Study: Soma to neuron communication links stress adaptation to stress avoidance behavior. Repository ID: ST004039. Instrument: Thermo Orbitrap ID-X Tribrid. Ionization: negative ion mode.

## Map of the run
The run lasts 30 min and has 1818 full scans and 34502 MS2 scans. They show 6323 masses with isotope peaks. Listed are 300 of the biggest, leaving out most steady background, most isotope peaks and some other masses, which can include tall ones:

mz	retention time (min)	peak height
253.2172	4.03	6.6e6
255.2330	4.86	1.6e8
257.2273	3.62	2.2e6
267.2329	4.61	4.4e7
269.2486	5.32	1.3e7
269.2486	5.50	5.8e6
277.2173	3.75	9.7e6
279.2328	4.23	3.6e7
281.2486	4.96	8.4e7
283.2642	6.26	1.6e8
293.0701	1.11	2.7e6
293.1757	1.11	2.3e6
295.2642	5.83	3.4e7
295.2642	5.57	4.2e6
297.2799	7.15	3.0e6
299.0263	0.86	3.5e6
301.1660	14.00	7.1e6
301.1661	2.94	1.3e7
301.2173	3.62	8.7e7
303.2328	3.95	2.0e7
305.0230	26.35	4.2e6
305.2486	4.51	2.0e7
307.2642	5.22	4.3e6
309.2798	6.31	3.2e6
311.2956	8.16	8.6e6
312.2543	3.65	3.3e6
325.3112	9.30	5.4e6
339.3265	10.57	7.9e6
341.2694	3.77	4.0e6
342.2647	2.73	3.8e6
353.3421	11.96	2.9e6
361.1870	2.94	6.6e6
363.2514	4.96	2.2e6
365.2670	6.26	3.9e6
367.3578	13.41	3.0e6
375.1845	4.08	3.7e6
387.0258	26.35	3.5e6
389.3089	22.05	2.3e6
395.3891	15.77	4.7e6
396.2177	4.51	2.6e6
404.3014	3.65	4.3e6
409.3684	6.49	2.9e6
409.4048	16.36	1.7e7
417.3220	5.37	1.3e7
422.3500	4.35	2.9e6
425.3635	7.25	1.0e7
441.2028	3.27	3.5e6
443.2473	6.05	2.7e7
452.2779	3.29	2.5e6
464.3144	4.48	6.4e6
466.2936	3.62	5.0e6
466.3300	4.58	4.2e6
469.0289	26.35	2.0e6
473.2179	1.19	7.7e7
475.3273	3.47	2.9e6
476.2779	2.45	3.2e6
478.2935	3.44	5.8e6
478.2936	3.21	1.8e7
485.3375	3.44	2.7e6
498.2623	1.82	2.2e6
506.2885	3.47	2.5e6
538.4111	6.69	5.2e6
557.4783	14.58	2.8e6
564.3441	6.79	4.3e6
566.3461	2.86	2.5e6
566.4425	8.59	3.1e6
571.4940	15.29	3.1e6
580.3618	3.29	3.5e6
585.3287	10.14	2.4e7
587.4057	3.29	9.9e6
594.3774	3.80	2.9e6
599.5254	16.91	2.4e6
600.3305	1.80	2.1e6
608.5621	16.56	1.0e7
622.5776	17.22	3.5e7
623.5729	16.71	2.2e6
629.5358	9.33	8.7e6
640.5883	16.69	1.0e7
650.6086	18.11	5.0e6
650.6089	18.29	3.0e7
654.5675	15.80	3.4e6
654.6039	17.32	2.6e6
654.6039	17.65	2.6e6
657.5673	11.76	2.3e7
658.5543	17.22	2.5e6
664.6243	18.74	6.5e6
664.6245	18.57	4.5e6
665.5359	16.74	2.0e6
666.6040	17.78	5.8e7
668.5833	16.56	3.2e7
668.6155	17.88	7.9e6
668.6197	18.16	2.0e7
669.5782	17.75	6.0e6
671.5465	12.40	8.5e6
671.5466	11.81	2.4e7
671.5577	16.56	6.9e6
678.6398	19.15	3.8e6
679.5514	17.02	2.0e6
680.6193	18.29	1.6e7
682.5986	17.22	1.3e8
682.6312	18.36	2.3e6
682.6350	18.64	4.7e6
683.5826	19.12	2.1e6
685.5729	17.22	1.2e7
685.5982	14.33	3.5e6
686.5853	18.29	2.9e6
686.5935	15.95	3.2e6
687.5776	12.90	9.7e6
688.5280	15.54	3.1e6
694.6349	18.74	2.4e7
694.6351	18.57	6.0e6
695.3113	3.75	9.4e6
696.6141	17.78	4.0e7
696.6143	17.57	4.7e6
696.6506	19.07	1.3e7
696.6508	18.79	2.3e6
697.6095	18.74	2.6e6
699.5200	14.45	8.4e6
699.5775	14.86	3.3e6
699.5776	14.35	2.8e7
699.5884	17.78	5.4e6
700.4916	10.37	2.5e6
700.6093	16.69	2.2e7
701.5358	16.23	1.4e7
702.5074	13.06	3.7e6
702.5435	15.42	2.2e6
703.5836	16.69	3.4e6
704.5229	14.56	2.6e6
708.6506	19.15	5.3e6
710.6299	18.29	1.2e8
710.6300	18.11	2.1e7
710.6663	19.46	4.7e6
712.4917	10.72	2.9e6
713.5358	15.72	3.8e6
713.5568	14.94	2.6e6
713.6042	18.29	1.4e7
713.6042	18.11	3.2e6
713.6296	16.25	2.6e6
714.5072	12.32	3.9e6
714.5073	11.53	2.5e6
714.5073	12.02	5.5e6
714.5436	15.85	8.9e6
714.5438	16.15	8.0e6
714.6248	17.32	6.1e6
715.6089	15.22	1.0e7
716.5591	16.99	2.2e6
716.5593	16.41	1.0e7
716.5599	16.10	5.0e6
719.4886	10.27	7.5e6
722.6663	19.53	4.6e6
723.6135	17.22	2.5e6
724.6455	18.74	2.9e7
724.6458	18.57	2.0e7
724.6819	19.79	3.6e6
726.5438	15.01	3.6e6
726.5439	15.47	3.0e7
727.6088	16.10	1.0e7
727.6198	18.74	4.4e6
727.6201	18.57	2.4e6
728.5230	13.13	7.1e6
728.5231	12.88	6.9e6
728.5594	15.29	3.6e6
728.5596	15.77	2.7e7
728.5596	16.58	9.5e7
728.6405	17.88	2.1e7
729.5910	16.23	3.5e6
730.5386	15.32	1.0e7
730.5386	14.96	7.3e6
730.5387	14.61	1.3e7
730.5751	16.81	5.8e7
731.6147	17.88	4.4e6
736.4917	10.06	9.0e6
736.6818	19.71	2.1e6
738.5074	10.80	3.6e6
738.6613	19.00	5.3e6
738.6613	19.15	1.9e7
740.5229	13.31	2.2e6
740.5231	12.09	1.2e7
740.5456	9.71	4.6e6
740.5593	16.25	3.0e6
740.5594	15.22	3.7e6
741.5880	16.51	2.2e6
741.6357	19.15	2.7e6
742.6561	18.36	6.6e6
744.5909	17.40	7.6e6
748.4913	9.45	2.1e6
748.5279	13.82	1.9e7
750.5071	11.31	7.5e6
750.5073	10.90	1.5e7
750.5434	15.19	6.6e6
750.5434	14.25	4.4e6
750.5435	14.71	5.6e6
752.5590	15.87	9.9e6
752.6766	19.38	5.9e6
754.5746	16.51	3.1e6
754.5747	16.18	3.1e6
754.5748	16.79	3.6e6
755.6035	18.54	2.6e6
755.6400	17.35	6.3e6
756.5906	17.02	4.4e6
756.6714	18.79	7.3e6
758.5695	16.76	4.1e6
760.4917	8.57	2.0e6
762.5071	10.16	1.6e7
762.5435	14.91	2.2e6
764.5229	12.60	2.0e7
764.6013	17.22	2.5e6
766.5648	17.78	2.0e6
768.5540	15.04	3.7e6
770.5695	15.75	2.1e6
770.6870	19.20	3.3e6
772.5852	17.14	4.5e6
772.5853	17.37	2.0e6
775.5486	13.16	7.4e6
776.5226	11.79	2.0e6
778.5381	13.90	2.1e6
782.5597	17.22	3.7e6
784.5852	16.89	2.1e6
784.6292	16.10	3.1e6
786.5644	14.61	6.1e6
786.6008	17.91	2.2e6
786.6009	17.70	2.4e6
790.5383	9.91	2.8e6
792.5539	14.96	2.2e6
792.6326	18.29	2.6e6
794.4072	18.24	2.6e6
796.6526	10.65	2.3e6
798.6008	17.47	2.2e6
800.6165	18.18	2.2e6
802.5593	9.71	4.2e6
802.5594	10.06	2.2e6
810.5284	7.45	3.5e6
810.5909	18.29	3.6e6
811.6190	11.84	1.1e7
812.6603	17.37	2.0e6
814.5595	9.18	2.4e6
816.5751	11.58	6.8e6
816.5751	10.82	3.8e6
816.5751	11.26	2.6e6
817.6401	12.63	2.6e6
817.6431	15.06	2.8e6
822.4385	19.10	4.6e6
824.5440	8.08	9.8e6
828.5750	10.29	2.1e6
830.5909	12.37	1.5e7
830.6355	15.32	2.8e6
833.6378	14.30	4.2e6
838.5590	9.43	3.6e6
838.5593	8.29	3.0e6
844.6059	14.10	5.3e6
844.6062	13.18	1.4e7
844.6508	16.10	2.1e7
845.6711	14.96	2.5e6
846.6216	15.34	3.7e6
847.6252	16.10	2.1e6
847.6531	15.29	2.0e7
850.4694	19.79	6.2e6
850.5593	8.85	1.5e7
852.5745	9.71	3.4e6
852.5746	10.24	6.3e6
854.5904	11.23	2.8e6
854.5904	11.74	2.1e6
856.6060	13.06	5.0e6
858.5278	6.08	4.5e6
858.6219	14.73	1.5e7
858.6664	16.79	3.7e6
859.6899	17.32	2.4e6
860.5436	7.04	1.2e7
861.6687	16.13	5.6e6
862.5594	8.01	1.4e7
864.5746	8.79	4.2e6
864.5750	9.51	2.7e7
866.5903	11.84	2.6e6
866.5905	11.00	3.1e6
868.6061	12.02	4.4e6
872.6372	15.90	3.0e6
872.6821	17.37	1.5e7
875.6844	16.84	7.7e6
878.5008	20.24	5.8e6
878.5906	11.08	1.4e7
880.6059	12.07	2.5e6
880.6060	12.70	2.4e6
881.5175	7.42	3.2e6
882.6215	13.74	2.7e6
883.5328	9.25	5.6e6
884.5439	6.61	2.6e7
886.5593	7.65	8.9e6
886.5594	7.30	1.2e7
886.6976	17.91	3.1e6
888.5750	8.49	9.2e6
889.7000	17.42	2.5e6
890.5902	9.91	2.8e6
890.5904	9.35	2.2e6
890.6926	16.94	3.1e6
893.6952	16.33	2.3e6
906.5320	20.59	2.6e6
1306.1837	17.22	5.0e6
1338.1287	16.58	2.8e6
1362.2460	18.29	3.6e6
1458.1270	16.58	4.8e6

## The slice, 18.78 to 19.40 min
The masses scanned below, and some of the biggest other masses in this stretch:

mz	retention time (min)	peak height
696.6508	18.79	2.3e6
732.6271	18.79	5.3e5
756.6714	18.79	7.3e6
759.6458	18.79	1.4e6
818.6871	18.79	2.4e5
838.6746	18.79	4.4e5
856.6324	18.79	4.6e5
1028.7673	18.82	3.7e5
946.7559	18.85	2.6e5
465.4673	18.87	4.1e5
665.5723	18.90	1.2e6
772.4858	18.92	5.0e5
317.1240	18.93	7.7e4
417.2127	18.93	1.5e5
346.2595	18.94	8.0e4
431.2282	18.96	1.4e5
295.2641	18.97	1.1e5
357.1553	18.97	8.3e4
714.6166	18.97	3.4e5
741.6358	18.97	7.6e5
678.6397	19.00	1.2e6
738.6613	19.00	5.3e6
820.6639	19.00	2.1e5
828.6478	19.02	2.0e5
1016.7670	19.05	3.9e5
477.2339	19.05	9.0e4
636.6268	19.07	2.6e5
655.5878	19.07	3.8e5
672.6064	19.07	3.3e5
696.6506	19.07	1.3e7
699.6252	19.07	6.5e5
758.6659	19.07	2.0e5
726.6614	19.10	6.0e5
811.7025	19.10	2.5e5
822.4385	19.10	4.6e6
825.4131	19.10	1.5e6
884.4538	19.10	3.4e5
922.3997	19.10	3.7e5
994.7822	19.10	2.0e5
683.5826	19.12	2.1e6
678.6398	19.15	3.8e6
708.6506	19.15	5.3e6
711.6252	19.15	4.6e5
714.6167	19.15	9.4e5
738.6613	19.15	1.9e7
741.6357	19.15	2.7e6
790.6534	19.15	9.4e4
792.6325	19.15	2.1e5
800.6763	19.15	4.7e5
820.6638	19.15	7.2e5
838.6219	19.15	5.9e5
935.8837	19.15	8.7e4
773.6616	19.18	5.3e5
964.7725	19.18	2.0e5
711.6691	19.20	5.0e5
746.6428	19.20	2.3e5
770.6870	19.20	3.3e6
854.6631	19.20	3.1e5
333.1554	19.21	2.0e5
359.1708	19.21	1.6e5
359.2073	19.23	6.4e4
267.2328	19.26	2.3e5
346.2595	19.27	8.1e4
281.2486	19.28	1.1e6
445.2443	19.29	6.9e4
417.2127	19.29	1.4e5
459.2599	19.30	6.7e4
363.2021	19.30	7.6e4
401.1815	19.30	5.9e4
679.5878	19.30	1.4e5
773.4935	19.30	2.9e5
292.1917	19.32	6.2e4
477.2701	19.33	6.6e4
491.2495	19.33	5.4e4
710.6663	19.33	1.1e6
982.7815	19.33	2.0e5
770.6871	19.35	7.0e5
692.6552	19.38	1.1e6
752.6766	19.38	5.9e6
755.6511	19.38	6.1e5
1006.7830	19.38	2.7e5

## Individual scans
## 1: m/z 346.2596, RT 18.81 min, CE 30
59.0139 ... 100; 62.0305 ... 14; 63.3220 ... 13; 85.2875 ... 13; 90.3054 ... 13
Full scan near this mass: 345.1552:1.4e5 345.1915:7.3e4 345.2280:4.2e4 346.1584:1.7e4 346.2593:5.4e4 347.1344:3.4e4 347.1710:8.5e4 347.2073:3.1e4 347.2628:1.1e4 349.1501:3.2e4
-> Best ion formula, uncertain: C18H36NO5-. This scan alone may not settle the call.
Fragment ions: 59.0139 C2H3O2-

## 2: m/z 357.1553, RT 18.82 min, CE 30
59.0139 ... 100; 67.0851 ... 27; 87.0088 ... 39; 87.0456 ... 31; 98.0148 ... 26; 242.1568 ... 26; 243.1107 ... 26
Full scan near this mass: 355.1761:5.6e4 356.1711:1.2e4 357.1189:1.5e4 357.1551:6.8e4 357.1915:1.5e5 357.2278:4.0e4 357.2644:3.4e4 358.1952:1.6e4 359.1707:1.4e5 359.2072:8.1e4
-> Best ion formula, uncertain: C17H25O8-. This scan alone may not settle the call. The spectrum may be mixed.
Fragment ions: 59.0139 C2H3O2-; 87.0088 C3H3O3-; 87.0456 C4H7O2-

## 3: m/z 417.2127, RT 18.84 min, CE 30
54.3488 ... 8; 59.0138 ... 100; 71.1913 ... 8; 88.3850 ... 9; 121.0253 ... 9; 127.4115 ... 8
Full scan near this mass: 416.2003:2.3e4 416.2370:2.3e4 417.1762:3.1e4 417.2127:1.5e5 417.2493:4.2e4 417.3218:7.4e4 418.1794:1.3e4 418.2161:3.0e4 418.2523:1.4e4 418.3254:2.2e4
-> The ion is C20H33O9-. This scan alone may not settle the call. The spectrum may be mixed.
Fragment ions: 59.0138 C2H3O2-

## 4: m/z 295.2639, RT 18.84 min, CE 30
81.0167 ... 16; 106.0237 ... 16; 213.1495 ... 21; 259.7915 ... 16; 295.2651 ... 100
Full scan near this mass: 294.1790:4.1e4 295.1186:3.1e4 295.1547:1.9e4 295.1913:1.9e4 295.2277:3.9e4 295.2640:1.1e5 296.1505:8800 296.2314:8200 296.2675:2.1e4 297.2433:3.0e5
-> Best ion formula, uncertain: C19H35O2-. This scan alone may not settle the call. The spectrum may be mixed.

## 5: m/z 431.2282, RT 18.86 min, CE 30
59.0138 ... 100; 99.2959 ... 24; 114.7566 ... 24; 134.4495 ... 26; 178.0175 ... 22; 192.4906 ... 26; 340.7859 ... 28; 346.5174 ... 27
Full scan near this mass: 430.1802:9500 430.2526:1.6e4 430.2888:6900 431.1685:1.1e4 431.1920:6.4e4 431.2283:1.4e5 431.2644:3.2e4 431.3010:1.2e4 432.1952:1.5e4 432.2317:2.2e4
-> The ion is C21H35O9-. This scan alone may not settle the call. Much of the strong signal is not assigned to this ion.

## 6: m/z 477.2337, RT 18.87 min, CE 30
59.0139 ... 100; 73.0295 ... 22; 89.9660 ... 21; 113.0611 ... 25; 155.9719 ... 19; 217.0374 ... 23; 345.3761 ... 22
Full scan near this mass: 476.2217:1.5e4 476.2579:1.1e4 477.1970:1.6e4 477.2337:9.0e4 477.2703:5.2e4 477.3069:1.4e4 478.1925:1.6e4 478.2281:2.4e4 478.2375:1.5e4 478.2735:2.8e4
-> Best ion formula, uncertain: C22H37O11-.
Fragment ions: 59.0139 C2H3O2-; 73.0295 C3H5O2-; 113.0611 C6H9O2-

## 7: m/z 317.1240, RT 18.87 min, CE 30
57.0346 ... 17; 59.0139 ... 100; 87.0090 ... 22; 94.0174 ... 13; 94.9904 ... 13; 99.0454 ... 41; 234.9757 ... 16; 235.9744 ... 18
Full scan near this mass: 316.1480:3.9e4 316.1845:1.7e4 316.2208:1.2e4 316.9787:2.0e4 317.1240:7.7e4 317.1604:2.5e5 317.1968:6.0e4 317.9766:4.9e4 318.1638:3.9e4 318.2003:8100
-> The ion is C14H21O8-. This scan alone may not settle the call. The spectrum may be mixed.
Fragment ions: 57.0346 C3H5O-; 59.0139 C2H3O2-; 87.0090 C3H3O3-; 99.0454 C5H7O2-

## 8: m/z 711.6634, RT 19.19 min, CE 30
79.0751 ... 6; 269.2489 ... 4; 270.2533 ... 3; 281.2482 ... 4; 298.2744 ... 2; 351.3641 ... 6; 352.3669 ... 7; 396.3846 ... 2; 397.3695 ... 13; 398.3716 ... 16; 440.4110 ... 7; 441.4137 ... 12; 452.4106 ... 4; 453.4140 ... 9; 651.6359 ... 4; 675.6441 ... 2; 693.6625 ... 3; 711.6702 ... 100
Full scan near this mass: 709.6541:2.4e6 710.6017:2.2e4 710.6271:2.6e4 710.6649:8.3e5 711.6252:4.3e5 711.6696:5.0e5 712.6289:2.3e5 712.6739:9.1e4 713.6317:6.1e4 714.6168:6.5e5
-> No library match. No confident formula. Precursor loses 2 H2O to 675.6441.

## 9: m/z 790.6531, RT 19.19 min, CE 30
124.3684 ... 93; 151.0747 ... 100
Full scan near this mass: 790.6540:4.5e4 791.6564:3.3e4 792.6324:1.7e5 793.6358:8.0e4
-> Best ion formula, uncertain: C46H89NNaO7-. This ion alone may not settle the call.
Fragment ions: 151.0747 C7H12NaO2-

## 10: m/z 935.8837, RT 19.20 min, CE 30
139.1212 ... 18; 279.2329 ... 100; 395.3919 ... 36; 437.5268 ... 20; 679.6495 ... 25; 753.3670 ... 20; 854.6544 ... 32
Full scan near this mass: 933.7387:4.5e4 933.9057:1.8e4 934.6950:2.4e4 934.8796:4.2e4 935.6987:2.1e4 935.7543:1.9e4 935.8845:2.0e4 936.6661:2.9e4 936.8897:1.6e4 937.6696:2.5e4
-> Best ion formula, uncertain: C59H116NO6-. What was isolated is the M+1 isotope of that ion. The spectrum may be mixed.

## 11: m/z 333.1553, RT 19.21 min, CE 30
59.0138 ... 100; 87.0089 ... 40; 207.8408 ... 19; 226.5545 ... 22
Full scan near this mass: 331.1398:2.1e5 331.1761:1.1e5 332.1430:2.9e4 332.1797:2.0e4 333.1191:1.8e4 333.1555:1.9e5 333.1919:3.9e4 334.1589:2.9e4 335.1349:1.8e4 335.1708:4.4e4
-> The ion is C15H25O8-.
Fragment ions: 59.0138 C2H3O2-; 87.0089 C3H3O3-

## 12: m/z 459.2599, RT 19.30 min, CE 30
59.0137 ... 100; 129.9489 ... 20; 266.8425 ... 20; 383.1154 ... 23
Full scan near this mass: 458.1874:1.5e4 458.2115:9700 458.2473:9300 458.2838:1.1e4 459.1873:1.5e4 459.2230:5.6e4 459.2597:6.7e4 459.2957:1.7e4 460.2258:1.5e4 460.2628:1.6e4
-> Best ion formula, uncertain: C23H39O9-. This scan alone may not settle the call. The spectrum may be mixed.
Fragment ions: 59.0137 C2H3O2-

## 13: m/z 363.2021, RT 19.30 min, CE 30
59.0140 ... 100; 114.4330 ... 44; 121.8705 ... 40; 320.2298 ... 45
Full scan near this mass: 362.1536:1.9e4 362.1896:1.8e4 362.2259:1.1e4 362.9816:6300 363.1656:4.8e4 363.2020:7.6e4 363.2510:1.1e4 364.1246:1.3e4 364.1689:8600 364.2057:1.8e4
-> Best ion formula, uncertain: C17H31O8-. Much of the strong signal is not assigned to this ion. The spectrum may be mixed.

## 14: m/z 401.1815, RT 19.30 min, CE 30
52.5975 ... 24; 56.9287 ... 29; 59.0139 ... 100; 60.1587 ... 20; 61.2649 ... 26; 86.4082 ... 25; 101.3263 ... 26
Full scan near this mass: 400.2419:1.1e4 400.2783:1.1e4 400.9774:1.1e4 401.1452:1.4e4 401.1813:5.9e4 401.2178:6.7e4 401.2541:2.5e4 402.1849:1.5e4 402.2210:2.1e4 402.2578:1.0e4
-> The ion is C19H29O9-. This scan alone may not settle the call. Much of the strong signal is not assigned to this ion. The spectrum may be mixed.

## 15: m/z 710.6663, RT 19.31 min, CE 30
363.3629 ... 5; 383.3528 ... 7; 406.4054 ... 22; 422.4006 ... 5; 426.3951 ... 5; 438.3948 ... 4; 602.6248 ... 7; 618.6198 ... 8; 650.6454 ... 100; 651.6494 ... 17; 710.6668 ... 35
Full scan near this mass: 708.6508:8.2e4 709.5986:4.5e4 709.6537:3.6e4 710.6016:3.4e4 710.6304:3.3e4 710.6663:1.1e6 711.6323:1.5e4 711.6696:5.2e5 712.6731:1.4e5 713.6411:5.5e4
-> The ion is C44H88NO5-.
Fragment ions: 363.3629 C25H47O-; 383.3528 C24H47O3-; 406.4054 C27H52NO-; 422.4006 C27H52NO2-; 426.3951 C26H52NO3-; 438.3948 C27H52NO3-; 602.6248 C41H80NO- (C3H8O4 lost); 618.6198 C41H80NO2- (C3H8O3 lost); 650.6454 C42H84NO3- (C2H4O2 lost); 710.6668 C44H88NO5- (precursor)

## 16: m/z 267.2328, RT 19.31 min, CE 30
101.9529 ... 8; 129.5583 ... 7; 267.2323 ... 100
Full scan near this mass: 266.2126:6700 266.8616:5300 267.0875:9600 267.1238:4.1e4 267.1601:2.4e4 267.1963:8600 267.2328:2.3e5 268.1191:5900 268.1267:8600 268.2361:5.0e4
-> Best ion formula, uncertain: C17H31O2-. This ion alone may not settle the call.

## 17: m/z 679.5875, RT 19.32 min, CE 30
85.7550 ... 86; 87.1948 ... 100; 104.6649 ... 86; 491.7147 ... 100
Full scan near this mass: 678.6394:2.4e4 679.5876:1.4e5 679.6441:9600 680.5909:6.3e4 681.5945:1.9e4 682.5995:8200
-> Best ion formula, uncertain: C42H79O6-. This scan alone may not settle the call.

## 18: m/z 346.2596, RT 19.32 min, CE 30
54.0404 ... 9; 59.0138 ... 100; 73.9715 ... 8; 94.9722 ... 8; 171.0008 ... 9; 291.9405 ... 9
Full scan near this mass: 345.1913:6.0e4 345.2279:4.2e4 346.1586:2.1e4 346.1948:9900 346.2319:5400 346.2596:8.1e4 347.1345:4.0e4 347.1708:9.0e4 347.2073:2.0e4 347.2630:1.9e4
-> Best ion formula, uncertain: C18H36NO5-.
Fragment ions: 59.0138 C2H3O2-

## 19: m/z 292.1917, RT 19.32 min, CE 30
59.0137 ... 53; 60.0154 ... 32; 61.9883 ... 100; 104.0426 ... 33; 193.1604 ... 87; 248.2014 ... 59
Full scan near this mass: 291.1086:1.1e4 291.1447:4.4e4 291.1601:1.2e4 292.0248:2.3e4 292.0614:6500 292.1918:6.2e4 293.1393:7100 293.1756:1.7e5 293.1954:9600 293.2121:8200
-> Best ion formula, uncertain: C17H26NO3-. This ion alone may not settle the call.
Fragment ions: 59.0137 C2H3O2-; 193.1604 C13H21O- (C4H5NO2 lost); 248.2014 C16H26NO- (CO2 lost)

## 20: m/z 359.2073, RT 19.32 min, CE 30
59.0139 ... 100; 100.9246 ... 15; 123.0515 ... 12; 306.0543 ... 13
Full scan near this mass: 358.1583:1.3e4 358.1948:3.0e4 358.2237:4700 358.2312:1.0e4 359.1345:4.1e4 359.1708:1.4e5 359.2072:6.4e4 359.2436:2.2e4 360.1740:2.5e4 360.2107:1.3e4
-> Best ion formula, uncertain: C18H31O7-. The spectrum may be mixed.
Fragment ions: 59.0139 C2H3O2-

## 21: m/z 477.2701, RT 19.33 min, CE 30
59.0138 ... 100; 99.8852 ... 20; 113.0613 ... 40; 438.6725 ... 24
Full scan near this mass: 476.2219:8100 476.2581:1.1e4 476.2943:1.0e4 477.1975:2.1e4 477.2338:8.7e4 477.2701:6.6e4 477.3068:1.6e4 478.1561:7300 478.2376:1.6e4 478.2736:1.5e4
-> Best ion formula, uncertain: C23H41O10-. This ion alone may not settle the call. The spectrum may be mixed.
Fragment ions: 59.0138 C2H3O2-; 113.0613 C6H9O2-

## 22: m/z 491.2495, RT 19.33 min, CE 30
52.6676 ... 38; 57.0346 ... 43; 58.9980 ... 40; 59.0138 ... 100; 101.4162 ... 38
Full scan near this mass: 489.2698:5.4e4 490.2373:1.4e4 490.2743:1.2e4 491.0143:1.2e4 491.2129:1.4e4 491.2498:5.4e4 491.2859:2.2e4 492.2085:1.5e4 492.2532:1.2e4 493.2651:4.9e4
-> Best ion formula, uncertain: C23H39O11-. This ion alone may not settle the call.
Fragment ions: 57.0346 C3H5O-; 59.0138 C2H3O2-

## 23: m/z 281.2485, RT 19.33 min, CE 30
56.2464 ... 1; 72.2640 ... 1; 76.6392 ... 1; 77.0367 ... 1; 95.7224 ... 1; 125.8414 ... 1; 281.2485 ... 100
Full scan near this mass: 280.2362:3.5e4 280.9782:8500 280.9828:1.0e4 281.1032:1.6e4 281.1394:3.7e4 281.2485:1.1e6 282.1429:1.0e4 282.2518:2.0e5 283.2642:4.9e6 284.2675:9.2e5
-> Best ion formula, uncertain: C18H33O2-. This scan alone may not settle the call.

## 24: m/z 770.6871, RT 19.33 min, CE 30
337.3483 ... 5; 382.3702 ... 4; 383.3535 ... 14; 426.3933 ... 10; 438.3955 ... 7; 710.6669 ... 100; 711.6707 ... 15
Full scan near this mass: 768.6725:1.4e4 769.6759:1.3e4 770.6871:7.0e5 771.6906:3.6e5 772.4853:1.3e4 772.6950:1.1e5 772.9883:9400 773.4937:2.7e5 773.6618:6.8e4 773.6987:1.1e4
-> Lipid Cer 44:0;O4 (C44H89NO5, [M+CH3COO]-); chains and positions are not fixed.
Fragment ions: 337.3483 C23H45O-; 382.3702 C24H48NO2-; 383.3535 C24H47O3-; 438.3955 C27H52NO3-; 710.6669 C44H88NO5- (C2H4O2 lost)

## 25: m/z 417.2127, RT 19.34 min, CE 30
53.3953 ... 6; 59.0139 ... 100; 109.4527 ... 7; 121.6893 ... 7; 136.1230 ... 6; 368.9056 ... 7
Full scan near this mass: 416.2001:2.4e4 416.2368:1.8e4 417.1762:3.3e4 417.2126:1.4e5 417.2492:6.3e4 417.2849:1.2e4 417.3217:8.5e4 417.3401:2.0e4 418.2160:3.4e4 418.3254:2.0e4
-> Best ion formula, uncertain: C20H33O9-. The spectrum may be mixed.
Fragment ions: 59.0139 C2H3O2-

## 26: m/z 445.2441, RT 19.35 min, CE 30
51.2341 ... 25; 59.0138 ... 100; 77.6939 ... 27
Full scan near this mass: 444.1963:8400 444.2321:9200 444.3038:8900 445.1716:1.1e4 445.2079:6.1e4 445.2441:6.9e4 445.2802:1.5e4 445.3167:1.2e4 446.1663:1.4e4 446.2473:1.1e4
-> Best ion formula, uncertain: C22H37O9-. This scan alone may not settle the call. The spectrum may be mixed.
Fragment ions: 59.0138 C2H3O2-

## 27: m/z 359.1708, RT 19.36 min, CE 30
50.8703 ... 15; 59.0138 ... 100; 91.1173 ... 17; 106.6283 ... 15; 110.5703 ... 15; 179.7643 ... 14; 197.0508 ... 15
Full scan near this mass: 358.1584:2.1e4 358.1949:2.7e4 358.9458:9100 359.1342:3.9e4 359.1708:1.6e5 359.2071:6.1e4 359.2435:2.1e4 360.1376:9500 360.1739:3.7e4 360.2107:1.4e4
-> Best ion formula, uncertain: C17H27O8-.
Fragment ions: 59.0138 C2H3O2-

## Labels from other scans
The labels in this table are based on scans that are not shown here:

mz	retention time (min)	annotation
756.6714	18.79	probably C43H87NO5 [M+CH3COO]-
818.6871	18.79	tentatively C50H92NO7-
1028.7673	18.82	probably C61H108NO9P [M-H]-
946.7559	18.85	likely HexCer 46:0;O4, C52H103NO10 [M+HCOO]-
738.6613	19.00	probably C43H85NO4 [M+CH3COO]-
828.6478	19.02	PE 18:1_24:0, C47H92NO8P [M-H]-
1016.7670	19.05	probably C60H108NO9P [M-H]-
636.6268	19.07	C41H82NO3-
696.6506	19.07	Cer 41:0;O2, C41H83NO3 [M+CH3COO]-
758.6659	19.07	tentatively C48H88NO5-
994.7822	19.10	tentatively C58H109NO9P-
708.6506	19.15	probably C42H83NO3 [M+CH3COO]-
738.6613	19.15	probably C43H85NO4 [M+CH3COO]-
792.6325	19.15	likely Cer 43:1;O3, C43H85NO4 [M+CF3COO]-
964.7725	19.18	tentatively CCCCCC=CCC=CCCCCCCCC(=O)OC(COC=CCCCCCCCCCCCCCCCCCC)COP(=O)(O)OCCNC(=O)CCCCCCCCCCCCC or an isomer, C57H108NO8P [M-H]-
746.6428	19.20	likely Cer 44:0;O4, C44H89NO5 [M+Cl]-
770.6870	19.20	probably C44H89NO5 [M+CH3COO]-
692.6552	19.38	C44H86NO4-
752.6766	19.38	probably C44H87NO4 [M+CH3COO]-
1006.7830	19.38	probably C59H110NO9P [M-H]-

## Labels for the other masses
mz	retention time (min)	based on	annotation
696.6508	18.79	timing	probably [M-H]- of the molecule that gives 756.6714 (C43H87NO5)
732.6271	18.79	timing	probably [M+Cl]- of the molecule that gives 756.6714 (C43H87NO5)
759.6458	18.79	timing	probably [M+NO3]- of the molecule that gives 756.6714 (C43H87NO5)
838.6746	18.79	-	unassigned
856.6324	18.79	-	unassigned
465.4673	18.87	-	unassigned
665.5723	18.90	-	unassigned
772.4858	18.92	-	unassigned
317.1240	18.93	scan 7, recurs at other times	probably C14H21O8- (the spectrum may be mixed) (perhaps background, or a peak's tail)
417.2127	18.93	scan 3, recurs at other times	probably C20H33O9- (the spectrum may be mixed) (perhaps background, or a peak's tail)
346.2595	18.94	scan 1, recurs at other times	tentatively C18H36NO5- (perhaps background, or a peak's tail)
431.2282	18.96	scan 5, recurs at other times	probably C21H35O9- (the spectrum may be mixed) (perhaps background, or a peak's tail)
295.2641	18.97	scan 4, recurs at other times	tentatively C19H35O2- (the spectrum may be mixed) (perhaps background, or a peak's tail)
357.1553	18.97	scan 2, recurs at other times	tentatively C17H25O8- (the spectrum may be mixed) (perhaps background, or a peak's tail)
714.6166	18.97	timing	probably [M+Cl]- of the molecule that gives 738.6613 (C43H85NO4)
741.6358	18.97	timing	probably [M+NO3]- of the molecule that gives 738.6613 (C43H85NO4)
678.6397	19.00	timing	probably [M-H]- of the molecule that gives 738.6613 (C43H85NO4)
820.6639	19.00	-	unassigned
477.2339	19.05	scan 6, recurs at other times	tentatively C22H37O11- (perhaps background, or a peak's tail)
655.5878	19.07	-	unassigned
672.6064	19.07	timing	probably [M+Cl]- of the molecule that gives 696.6506 (Cer 41:0;O2)
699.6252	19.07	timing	probably [M+NO3]- of the molecule that gives 696.6506 (Cer 41:0;O2)
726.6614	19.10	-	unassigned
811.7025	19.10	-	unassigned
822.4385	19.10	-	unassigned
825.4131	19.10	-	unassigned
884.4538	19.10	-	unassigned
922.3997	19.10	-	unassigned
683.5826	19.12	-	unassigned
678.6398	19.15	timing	probably [M-H]- of the molecule that gives 792.6325 (likely Cer 43:1;O3)
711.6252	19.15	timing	probably [M+NO3]- of the molecule that gives 708.6506 (C42H83NO3)
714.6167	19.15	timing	probably [M+Cl]- of the molecule that gives 792.6325 (likely Cer 43:1;O3)
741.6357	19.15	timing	probably [M+NO3]- of the molecule that gives 792.6325 (likely Cer 43:1;O3)
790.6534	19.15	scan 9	tentatively C46H89NNaO7-
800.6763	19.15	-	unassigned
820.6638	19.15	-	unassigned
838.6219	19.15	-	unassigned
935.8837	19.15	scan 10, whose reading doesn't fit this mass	unassigned
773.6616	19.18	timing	probably [M+NO3]- of the molecule that gives 746.6428 (likely Cer 44:0;O4)
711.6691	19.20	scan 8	unassigned
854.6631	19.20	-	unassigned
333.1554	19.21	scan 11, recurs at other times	C15H25O8- (perhaps background, or a peak's tail)
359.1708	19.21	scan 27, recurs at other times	tentatively C17H27O8- (perhaps background, or a peak's tail)
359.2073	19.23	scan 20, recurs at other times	tentatively C18H31O7- (the spectrum may be mixed) (perhaps background, or a peak's tail)
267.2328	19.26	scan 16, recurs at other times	tentatively C17H31O2- (perhaps background, or a peak's tail)
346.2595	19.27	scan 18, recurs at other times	tentatively C18H36NO5- (perhaps background, or a peak's tail)
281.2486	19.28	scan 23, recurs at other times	tentatively C18H33O2- (perhaps background, or a peak's tail)
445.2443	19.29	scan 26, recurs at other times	tentatively C22H37O9- (the spectrum may be mixed) (perhaps background, or a peak's tail)
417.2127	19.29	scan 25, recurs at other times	tentatively C20H33O9- (the spectrum may be mixed) (perhaps background, or a peak's tail)
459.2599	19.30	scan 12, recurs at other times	tentatively C23H39O9- (the spectrum may be mixed) (perhaps background, or a peak's tail)
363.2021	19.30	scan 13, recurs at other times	tentatively C17H31O8- (the spectrum may be mixed) (perhaps background, or a peak's tail)
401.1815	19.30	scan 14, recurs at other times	probably C19H29O9- (the spectrum may be mixed) (perhaps background, or a peak's tail)
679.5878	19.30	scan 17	tentatively C42H79O6-
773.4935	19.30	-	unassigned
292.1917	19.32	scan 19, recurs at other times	tentatively C17H26NO3- (perhaps background, or a peak's tail)
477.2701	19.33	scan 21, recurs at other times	tentatively C23H41O10- (the spectrum may be mixed) (perhaps background, or a peak's tail)
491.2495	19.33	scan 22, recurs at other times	tentatively C23H39O11- (perhaps background, or a peak's tail)
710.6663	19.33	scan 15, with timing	probably [M-H]- of the molecule that gives 770.6871 (Cer 44:0;O4)
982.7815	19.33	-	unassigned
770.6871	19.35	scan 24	Cer 44:0;O4, C44H89NO5 [M+CH3COO]-
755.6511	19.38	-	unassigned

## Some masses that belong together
- At 18.79 min, 4 masses probably come from one molecule, C43H87NO5: 756.6714 [M+CH3COO]-, 696.6508 [M-H]-, 732.6271 [M+Cl]- and 759.6458 [M+NO3]-.
- At 19.00 min, 4 masses probably come from one molecule, C43H85NO4: 738.6613 [M+CH3COO]-, 678.6397 [M-H]-, 714.6166 [M+Cl]- and 741.6358 [M+NO3]-.
- At 19.07 min, 3 masses probably come from one molecule, Cer 41:0;O2 (C41H83NO3): 696.6506 [M+CH3COO]-, 672.6064 [M+Cl]- and 699.6252 [M+NO3]-.
- At 19.15 min, 4 masses probably come from one molecule, likely Cer 43:1;O3 (C43H85NO4): 792.6325 [M+CF3COO]-, 678.6398 [M-H]-, 714.6167 [M+Cl]- and 741.6357 [M+NO3]-.
- At 19.15 min, 2 masses probably come from one molecule, C42H83NO3: 708.6506 [M+CH3COO]- and 711.6252 [M+NO3]-.
- At 19.20 min, 2 masses probably come from one molecule, likely Cer 44:0;O4 (C44H89NO5): 746.6428 [M+Cl]- and 773.6616 [M+NO3]-.
- At 19.35 min, 2 masses probably come from one molecule, Cer 44:0;O4 (C44H89NO5): 770.6871 [M+CH3COO]- and 710.6663 [M-H]-.